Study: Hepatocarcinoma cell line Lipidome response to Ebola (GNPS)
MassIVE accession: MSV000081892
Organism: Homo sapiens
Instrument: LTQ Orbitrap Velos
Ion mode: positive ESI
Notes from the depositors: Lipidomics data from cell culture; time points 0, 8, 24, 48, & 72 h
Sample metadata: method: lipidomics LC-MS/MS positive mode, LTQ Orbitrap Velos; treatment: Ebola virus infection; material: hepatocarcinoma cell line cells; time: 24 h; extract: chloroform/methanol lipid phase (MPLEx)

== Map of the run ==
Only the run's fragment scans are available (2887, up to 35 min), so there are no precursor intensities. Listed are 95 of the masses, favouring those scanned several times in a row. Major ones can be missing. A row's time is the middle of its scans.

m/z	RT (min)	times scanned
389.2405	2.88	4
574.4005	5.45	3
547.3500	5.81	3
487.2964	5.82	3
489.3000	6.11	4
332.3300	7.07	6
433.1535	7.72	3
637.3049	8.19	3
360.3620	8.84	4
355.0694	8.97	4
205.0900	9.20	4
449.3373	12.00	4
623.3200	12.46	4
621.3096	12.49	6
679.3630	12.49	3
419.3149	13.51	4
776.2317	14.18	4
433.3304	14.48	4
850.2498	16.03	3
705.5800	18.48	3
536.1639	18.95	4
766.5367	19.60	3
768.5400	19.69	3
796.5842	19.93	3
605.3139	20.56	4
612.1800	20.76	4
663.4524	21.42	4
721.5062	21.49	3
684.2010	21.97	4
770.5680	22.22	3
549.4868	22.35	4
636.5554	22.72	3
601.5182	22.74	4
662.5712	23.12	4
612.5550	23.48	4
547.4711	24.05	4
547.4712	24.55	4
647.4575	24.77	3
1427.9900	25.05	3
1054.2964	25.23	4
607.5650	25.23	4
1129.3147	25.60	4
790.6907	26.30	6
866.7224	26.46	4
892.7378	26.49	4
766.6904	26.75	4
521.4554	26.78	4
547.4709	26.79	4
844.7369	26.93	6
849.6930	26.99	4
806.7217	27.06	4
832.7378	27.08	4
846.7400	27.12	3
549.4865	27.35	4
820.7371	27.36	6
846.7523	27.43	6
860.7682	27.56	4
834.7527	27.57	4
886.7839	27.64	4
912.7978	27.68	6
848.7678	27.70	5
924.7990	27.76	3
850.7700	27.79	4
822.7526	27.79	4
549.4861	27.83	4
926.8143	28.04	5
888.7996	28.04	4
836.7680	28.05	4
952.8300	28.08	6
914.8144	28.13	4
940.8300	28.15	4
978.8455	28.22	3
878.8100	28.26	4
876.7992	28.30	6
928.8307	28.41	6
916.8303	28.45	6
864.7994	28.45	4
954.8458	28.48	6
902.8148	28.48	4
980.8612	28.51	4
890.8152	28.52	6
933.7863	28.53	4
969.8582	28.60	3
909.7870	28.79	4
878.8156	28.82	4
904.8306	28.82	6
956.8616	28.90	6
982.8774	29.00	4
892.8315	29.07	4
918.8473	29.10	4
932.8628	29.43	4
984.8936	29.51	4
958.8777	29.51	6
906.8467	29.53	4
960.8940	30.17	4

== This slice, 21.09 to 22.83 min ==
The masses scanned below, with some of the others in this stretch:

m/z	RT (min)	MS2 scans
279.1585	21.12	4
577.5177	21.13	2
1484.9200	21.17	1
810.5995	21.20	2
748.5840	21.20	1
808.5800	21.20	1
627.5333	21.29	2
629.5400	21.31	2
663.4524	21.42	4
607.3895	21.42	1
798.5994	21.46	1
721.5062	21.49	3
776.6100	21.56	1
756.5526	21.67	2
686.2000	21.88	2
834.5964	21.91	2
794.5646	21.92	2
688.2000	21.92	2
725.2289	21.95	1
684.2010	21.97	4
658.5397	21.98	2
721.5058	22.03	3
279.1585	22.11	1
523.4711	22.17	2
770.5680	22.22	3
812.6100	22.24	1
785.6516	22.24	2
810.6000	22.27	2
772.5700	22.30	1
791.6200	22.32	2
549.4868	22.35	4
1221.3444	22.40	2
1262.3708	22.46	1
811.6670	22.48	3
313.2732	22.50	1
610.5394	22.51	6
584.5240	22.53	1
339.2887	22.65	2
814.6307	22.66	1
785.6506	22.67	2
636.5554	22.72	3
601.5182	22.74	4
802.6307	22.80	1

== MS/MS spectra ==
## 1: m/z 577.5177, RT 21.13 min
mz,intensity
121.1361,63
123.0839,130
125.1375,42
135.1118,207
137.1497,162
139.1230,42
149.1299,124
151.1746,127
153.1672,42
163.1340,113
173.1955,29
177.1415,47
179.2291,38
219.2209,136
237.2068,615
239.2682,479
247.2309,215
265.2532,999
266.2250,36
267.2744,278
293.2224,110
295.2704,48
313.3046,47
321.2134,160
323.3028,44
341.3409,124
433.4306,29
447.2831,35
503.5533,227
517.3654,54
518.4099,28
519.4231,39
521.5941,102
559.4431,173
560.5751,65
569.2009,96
The ion is C37H69O4+.

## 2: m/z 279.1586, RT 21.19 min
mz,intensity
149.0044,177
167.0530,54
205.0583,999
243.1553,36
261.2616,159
The ion is C16H23O4+. This scan alone may not settle the call. Some main peaks are unassigned, so the spectrum may be mixed.

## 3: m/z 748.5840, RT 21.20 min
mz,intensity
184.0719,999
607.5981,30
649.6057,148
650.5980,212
Lipid: PC 33:0 (C41H82NO8P, [M+H]+).

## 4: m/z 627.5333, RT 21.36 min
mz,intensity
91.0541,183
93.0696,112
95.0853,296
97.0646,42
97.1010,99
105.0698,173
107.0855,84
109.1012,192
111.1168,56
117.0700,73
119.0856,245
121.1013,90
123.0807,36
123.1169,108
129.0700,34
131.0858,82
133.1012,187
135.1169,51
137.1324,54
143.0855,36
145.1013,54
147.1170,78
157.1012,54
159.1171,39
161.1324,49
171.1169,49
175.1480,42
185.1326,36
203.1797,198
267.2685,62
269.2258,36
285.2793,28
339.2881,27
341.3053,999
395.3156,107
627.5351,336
C41H71O4+; most likely C41H72O5 as [M+H-H2O]+. No structure assigned. Estimated probability 0.95. Class: Glycerolipids.
Annotated peaks: 91.0541: C7H7+; 93.0696: C7H9+; 95.0853: C7H11+; 97.0646: C6H9O+; 97.1010: C7H13+; 105.0698: C8H9+; 107.0855: C8H11+; 109.1012: C8H13+; 111.1168: C8H15+; 117.0700: C9H9+; 119.0856: C9H11+; 121.1013: C9H13+; 123.1169: C9H15+; 131.0858: C10H11+; 133.1012: C10H13+; 135.1169: C10H15+; 137.1324: C10H17+; 145.1013: C11H13+; 147.1170: C11H15+; 157.1012: C12H13+; 161.1324: C12H17+; 171.1169: C13H15+; 175.1480: C13H19+; 203.1797: C15H23+; 267.2685: C18H35O+; 341.3053: C21H41O3+; 395.3156: C24H43O4+; 627.5351: precursor

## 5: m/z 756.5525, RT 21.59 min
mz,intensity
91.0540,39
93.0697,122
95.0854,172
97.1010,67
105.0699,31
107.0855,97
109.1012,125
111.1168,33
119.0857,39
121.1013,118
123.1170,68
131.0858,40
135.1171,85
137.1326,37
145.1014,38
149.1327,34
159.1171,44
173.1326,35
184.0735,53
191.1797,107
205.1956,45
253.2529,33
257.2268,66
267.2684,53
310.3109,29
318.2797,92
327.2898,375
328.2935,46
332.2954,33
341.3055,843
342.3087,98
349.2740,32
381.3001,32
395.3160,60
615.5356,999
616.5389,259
The ion is C42H79NO8P+. Estimated probability 1.00. Class: Glycerophospholipids.
Annotated peaks: 93.0697: C7H9+; 95.0854: C7H11+; 97.1010: C7H13+; 107.0855: C8H11+; 109.1012: C8H13+; 121.1013: C9H13+; 123.1170: C9H15+; 135.1171: C10H15+; 159.1171: C12H15+; 184.0735: C5H15NO4P+; 191.1797: C14H23+; 205.1956: C15H25+; 257.2268: C19H29+; 267.2684: C18H35O+; 318.2797: C21H36NO+; 327.2898: C20H39O3+; 341.3055: C21H41O3+; 395.3160: C24H43O4+; 615.5356: C40H71O4+

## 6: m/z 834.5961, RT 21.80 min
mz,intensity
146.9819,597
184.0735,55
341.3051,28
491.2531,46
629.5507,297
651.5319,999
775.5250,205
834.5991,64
Ion formula probably C46H86NNaO8P+. Estimated probability 0.59. Class: Glycerophospholipids.
Annotated peaks: 146.9819: C2H5NaO4P+; 491.2531: C25H41NaO6P+; 775.5250: C43H77NaO8P+ (C3H9N lost); 834.5991: precursor

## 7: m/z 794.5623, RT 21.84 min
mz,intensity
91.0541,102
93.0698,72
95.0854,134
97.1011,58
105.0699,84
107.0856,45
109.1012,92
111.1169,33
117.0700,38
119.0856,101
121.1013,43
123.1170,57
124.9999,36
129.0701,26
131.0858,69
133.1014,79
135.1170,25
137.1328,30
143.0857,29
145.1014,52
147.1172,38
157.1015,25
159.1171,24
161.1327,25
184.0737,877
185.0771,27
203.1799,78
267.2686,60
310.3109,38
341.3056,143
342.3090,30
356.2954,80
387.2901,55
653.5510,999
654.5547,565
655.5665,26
Fragments with one fitting formula: 145.1014 C11H13+, 133.1014 C10H13+, 131.0858 C10H11+, 123.1170 C9H15+, 119.0856 C9H11+, 109.1012 C8H13+, 105.0699 C8H9+, 97.1011 C7H13+, 95.0854 C7H11+, 93.0698 C7H9+, 91.0541 C7H7+.

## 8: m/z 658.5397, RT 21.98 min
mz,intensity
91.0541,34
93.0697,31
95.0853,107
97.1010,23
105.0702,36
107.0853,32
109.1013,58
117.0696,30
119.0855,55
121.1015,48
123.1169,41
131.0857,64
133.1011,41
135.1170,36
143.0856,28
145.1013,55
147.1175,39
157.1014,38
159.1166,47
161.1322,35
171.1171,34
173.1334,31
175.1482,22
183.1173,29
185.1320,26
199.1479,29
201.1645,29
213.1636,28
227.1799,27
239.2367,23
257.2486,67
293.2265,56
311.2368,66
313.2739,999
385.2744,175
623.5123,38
C41H72NO5+; most likely C41H68O5 as [M+NH4]+. No structure assigned. Estimated probability 0.94. Class: Glycerolipids.
Annotated peaks: 95.0853: C7H11+; 109.1013: C8H13+; 119.0855: C9H11+; 121.1015: C9H13+; 123.1169: C9H15+; 131.0857: C10H11+; 133.1011: C10H13+; 145.1013: C11H13+; 159.1166: C12H15+; 257.2486: C16H33O2+; 293.2265: C22H29+; 311.2368: C22H31O+; 313.2739: C19H37O3+; 385.2744: C25H37O3+

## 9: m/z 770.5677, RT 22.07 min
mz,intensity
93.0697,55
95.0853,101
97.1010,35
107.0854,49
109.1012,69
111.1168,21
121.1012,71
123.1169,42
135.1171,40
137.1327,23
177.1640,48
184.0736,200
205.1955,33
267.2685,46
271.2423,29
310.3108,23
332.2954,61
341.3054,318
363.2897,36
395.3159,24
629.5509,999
The ion is C43H81NO8P+. Estimated probability 1.00. Class: Glycerophospholipids.
Annotated peaks: 93.0697: C7H9+; 95.0853: C7H11+; 107.0854: C8H11+; 109.1012: C8H13+; 121.1012: C9H13+; 123.1169: C9H15+; 135.1171: C10H15+; 177.1640: C13H21+; 184.0736: C5H15NO4P+; 267.2685: C18H35O+; 332.2954: C22H38NO+; 341.3054: C21H41O3+; 629.5509: C41H73O4+

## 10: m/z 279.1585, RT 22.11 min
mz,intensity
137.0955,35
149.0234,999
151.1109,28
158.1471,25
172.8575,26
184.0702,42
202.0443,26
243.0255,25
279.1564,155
C16H23O4+; most likely C16H22O4 as [M+H]+. No structure assigned. Estimated probability 0.97. Class: Benzene and substituted derivatives.
Annotated peaks: 149.0234: C8H5O3+; 279.1564: precursor

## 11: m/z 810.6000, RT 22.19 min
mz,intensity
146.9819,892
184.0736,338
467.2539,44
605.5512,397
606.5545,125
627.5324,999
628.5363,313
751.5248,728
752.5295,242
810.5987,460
The ion is C44H86NNaO8P+. Estimated probability 0.94. Class: Glycerophospholipids.
Annotated peaks: 146.9819: C2H5NaO4P+; 467.2539: C23H41NaO6P+; 605.5512: C39H73O4+; 751.5248: C41H77NaO8P+ (C3H9N lost); 810.5987: precursor

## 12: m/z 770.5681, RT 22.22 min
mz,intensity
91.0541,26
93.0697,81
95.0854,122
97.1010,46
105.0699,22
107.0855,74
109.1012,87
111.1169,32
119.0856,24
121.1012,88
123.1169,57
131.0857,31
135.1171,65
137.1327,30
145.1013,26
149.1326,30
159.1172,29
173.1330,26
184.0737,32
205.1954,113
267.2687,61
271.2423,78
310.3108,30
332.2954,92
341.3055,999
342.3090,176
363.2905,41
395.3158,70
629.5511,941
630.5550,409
Lipid: PE 38:3 (C43H80NO8P, [M+H]+). Sum composition; the individual chains are not resolved.
Annotated peaks: 93.0697: C7H9+; 95.0854: C7H11+; 97.1010: C7H13+; 107.0855: C8H11+; 109.1012: C8H13+; 121.1012: C9H13+; 123.1169: C9H15+; 135.1171: C10H15+; 205.1954: C15H25+; 267.2687: C18H35O+; 271.2423: C20H31+; 332.2954: C22H38NO+; 341.3055: C21H41O3+; 363.2905: C23H39O3+; 395.3158: C24H43O4+; 629.5511: C41H73O4+

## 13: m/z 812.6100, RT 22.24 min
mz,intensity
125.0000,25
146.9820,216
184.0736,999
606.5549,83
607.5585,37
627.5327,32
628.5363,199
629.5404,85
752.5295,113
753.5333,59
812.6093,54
C46H87NO8P+; most likely C46H86NO8P as [M+H]+. No structure assigned. Estimated probability 0.99. Class: Glycerophospholipids.
Annotated peaks: 184.0736: C5H15NO4P+; 812.6093: precursor

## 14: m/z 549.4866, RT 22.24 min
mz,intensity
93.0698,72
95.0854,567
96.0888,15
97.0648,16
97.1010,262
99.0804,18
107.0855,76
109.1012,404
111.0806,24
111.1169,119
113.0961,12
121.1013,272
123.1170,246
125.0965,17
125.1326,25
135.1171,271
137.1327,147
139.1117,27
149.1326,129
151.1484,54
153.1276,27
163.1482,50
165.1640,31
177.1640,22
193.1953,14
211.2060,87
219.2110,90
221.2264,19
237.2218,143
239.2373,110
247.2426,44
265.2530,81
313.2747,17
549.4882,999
The ion is C35H65O4+. Estimated probability 0.99. Class: Glycerolipids.
Annotated peaks: 93.0698: C7H9+; 95.0854: C7H11+; 97.1010: C7H13+; 107.0855: C8H11+; 109.1012: C8H13+; 111.0806: C7H11O+; 111.1169: C8H15+; 121.1013: C9H13+; 123.1170: C9H15+; 125.1326: C9H17+; 135.1171: C10H15+; 137.1327: C10H17+; 139.1117: C9H15O+; 149.1326: C11H17+; 151.1484: C11H19+; 153.1276: C10H17O+; 163.1482: C12H19+; 165.1640: C12H21+; 211.2060: C14H27O+; 219.2110: C16H27+; 237.2218: C16H29O+; 239.2373: C16H31O+; 247.2426: C18H31+; 265.2530: C18H33O+; 549.4882: precursor

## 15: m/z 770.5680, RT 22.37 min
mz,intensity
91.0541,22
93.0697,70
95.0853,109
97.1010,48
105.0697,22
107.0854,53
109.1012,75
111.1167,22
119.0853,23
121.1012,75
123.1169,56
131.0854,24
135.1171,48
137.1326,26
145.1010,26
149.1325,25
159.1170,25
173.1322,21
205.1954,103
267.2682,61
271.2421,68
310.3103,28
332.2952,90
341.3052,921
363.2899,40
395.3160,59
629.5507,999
Level 3: PE 38:3 | C43H80NO8P | [M+H]+.
Annotated peaks: 93.0697: C7H9+; 95.0853: C7H11+; 97.1010: C7H13+; 107.0854: C8H11+; 109.1012: C8H13+; 121.1012: C9H13+; 123.1169: C9H15+; 135.1171: C10H15+; 205.1954: C15H25+; 267.2682: C18H35O+; 271.2421: C20H31+; 332.2952: C22H38NO+; 341.3052: C21H41O3+; 363.2899: C23H39O3+; 395.3160: C24H43O4+; 629.5507: C41H73O4+

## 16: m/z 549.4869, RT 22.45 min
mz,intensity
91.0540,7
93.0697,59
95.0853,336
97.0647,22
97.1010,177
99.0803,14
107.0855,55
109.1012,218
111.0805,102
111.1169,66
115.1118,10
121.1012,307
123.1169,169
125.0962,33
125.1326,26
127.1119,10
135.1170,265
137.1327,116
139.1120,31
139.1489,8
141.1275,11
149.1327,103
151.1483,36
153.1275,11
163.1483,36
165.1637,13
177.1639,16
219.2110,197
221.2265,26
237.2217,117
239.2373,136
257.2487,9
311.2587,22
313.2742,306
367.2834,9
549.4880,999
The ion is C35H65O4+. Estimated probability 0.99. Class: Glycerolipids.
Annotated peaks: 93.0697: C7H9+; 95.0853: C7H11+; 97.0647: C6H9O+; 97.1010: C7H13+; 99.0803: C6H11O+; 107.0855: C8H11+; 109.1012: C8H13+; 111.0805: C7H11O+; 111.1169: C8H15+; 121.1012: C9H13+; 123.1169: C9H15+; 125.0962: C8H13O+; 125.1326: C9H17+; 135.1170: C10H15+; 137.1327: C10H17+; 139.1120: C9H15O+; 149.1327: C11H17+; 151.1483: C11H19+; 163.1483: C12H19+; 177.1639: C13H21+; 219.2110: C16H27+; 221.2265: C16H29+; 237.2217: C16H29O+; 239.2373: C16H31O+; 311.2587: C19H35O3+; 313.2742: C19H37O3+; 549.4880: precursor

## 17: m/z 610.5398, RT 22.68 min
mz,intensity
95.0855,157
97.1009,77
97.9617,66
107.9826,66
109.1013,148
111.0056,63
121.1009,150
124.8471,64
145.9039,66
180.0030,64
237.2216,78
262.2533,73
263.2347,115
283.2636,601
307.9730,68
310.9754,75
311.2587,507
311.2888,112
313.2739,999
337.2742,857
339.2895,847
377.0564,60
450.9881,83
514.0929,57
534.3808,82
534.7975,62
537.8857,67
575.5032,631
DG 34:2, C37H68O5, [M+NH4]+; diacylglycerol by its class-specific fragments. Only the total of carbons and double bonds is known.
Annotated peaks: 95.0855: C7H11+; 97.1009: C7H13+; 109.1013: C8H13+; 121.1009: C9H13+; 237.2216: C16H29O+; 262.2533: C18H32N+; 283.2636: C18H35O2+; 311.2587: C19H35O3+; 313.2739: C19H37O3+; 337.2742: C21H37O3+; 339.2895: C21H39O3+; 575.5032: C37H67O4+ (H2O + NH3 lost)

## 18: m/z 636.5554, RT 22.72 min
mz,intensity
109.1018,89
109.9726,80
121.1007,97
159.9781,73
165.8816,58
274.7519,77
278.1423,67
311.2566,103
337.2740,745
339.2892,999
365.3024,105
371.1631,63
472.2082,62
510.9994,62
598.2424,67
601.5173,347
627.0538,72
The fragments point to diacylglycerol: DG 18:1_18:2, C39H70O5, [M+NH4]+. Chain lengths come from the fragments; sn-positions and double-bond positions are open.
Annotated peaks: 109.1018: C8H13+; 121.1007: C9H13+; 337.2740: C21H37O3+; 339.2892: C21H39O3+; 601.5173: C39H69O4+ (H2O + NH3 lost)

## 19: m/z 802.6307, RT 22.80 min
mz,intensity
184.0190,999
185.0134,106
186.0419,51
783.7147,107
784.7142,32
Ion formula probably C45H89NO8P+. Some main peaks are unassigned, so the spectrum may be mixed.

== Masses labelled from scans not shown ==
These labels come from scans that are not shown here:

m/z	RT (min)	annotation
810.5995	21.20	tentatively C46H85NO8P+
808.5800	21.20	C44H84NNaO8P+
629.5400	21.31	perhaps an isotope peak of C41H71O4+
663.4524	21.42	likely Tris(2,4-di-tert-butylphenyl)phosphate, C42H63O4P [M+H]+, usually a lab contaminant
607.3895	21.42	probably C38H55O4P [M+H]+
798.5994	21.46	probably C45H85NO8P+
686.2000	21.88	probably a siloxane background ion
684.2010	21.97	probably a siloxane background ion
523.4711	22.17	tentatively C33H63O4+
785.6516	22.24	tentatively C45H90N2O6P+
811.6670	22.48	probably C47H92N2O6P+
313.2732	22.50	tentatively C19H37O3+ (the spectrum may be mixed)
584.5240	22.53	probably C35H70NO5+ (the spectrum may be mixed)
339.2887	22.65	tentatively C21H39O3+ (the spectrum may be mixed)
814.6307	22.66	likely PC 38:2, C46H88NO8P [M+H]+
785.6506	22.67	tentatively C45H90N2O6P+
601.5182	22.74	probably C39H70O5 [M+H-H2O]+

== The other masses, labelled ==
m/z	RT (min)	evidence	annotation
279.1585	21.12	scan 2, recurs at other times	probably C16H23O4+ (the spectrum may be mixed) (perhaps background, or a peak's tail)
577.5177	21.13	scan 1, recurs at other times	probably C37H69O4+ (perhaps background, or a peak's tail)
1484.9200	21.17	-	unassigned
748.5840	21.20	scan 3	PC 33:0, C41H82NO8P [M+H]+
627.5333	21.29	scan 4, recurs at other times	probably C41H72O5 [M+H-H2O]+ (perhaps background, or a peak's tail)
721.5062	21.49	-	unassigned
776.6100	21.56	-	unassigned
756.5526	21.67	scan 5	C42H79NO8P+
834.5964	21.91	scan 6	tentatively C46H86NNaO8P+
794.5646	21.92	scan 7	unassigned
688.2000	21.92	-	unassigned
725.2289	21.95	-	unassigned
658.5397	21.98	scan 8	probably C41H68O5 [M+NH4]+
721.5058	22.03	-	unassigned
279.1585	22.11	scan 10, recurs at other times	probably C16H22O4 [M+H]+ (perhaps background, or a peak's tail)
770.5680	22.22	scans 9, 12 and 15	PE 38:3, C43H80NO8P [M+H]+
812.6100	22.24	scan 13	probably C46H86NO8P [M+H]+
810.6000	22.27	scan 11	C44H86NNaO8P+
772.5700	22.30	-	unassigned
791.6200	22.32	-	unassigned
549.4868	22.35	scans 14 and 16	C35H65O4+
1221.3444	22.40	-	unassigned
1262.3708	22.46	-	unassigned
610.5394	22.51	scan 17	DG 34:2, C37H68O5 [M+NH4]+
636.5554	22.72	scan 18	DG 18:1_18:2, C39H70O5 [M+NH4]+
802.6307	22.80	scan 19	tentatively C45H89NO8P+ (the spectrum may be mixed)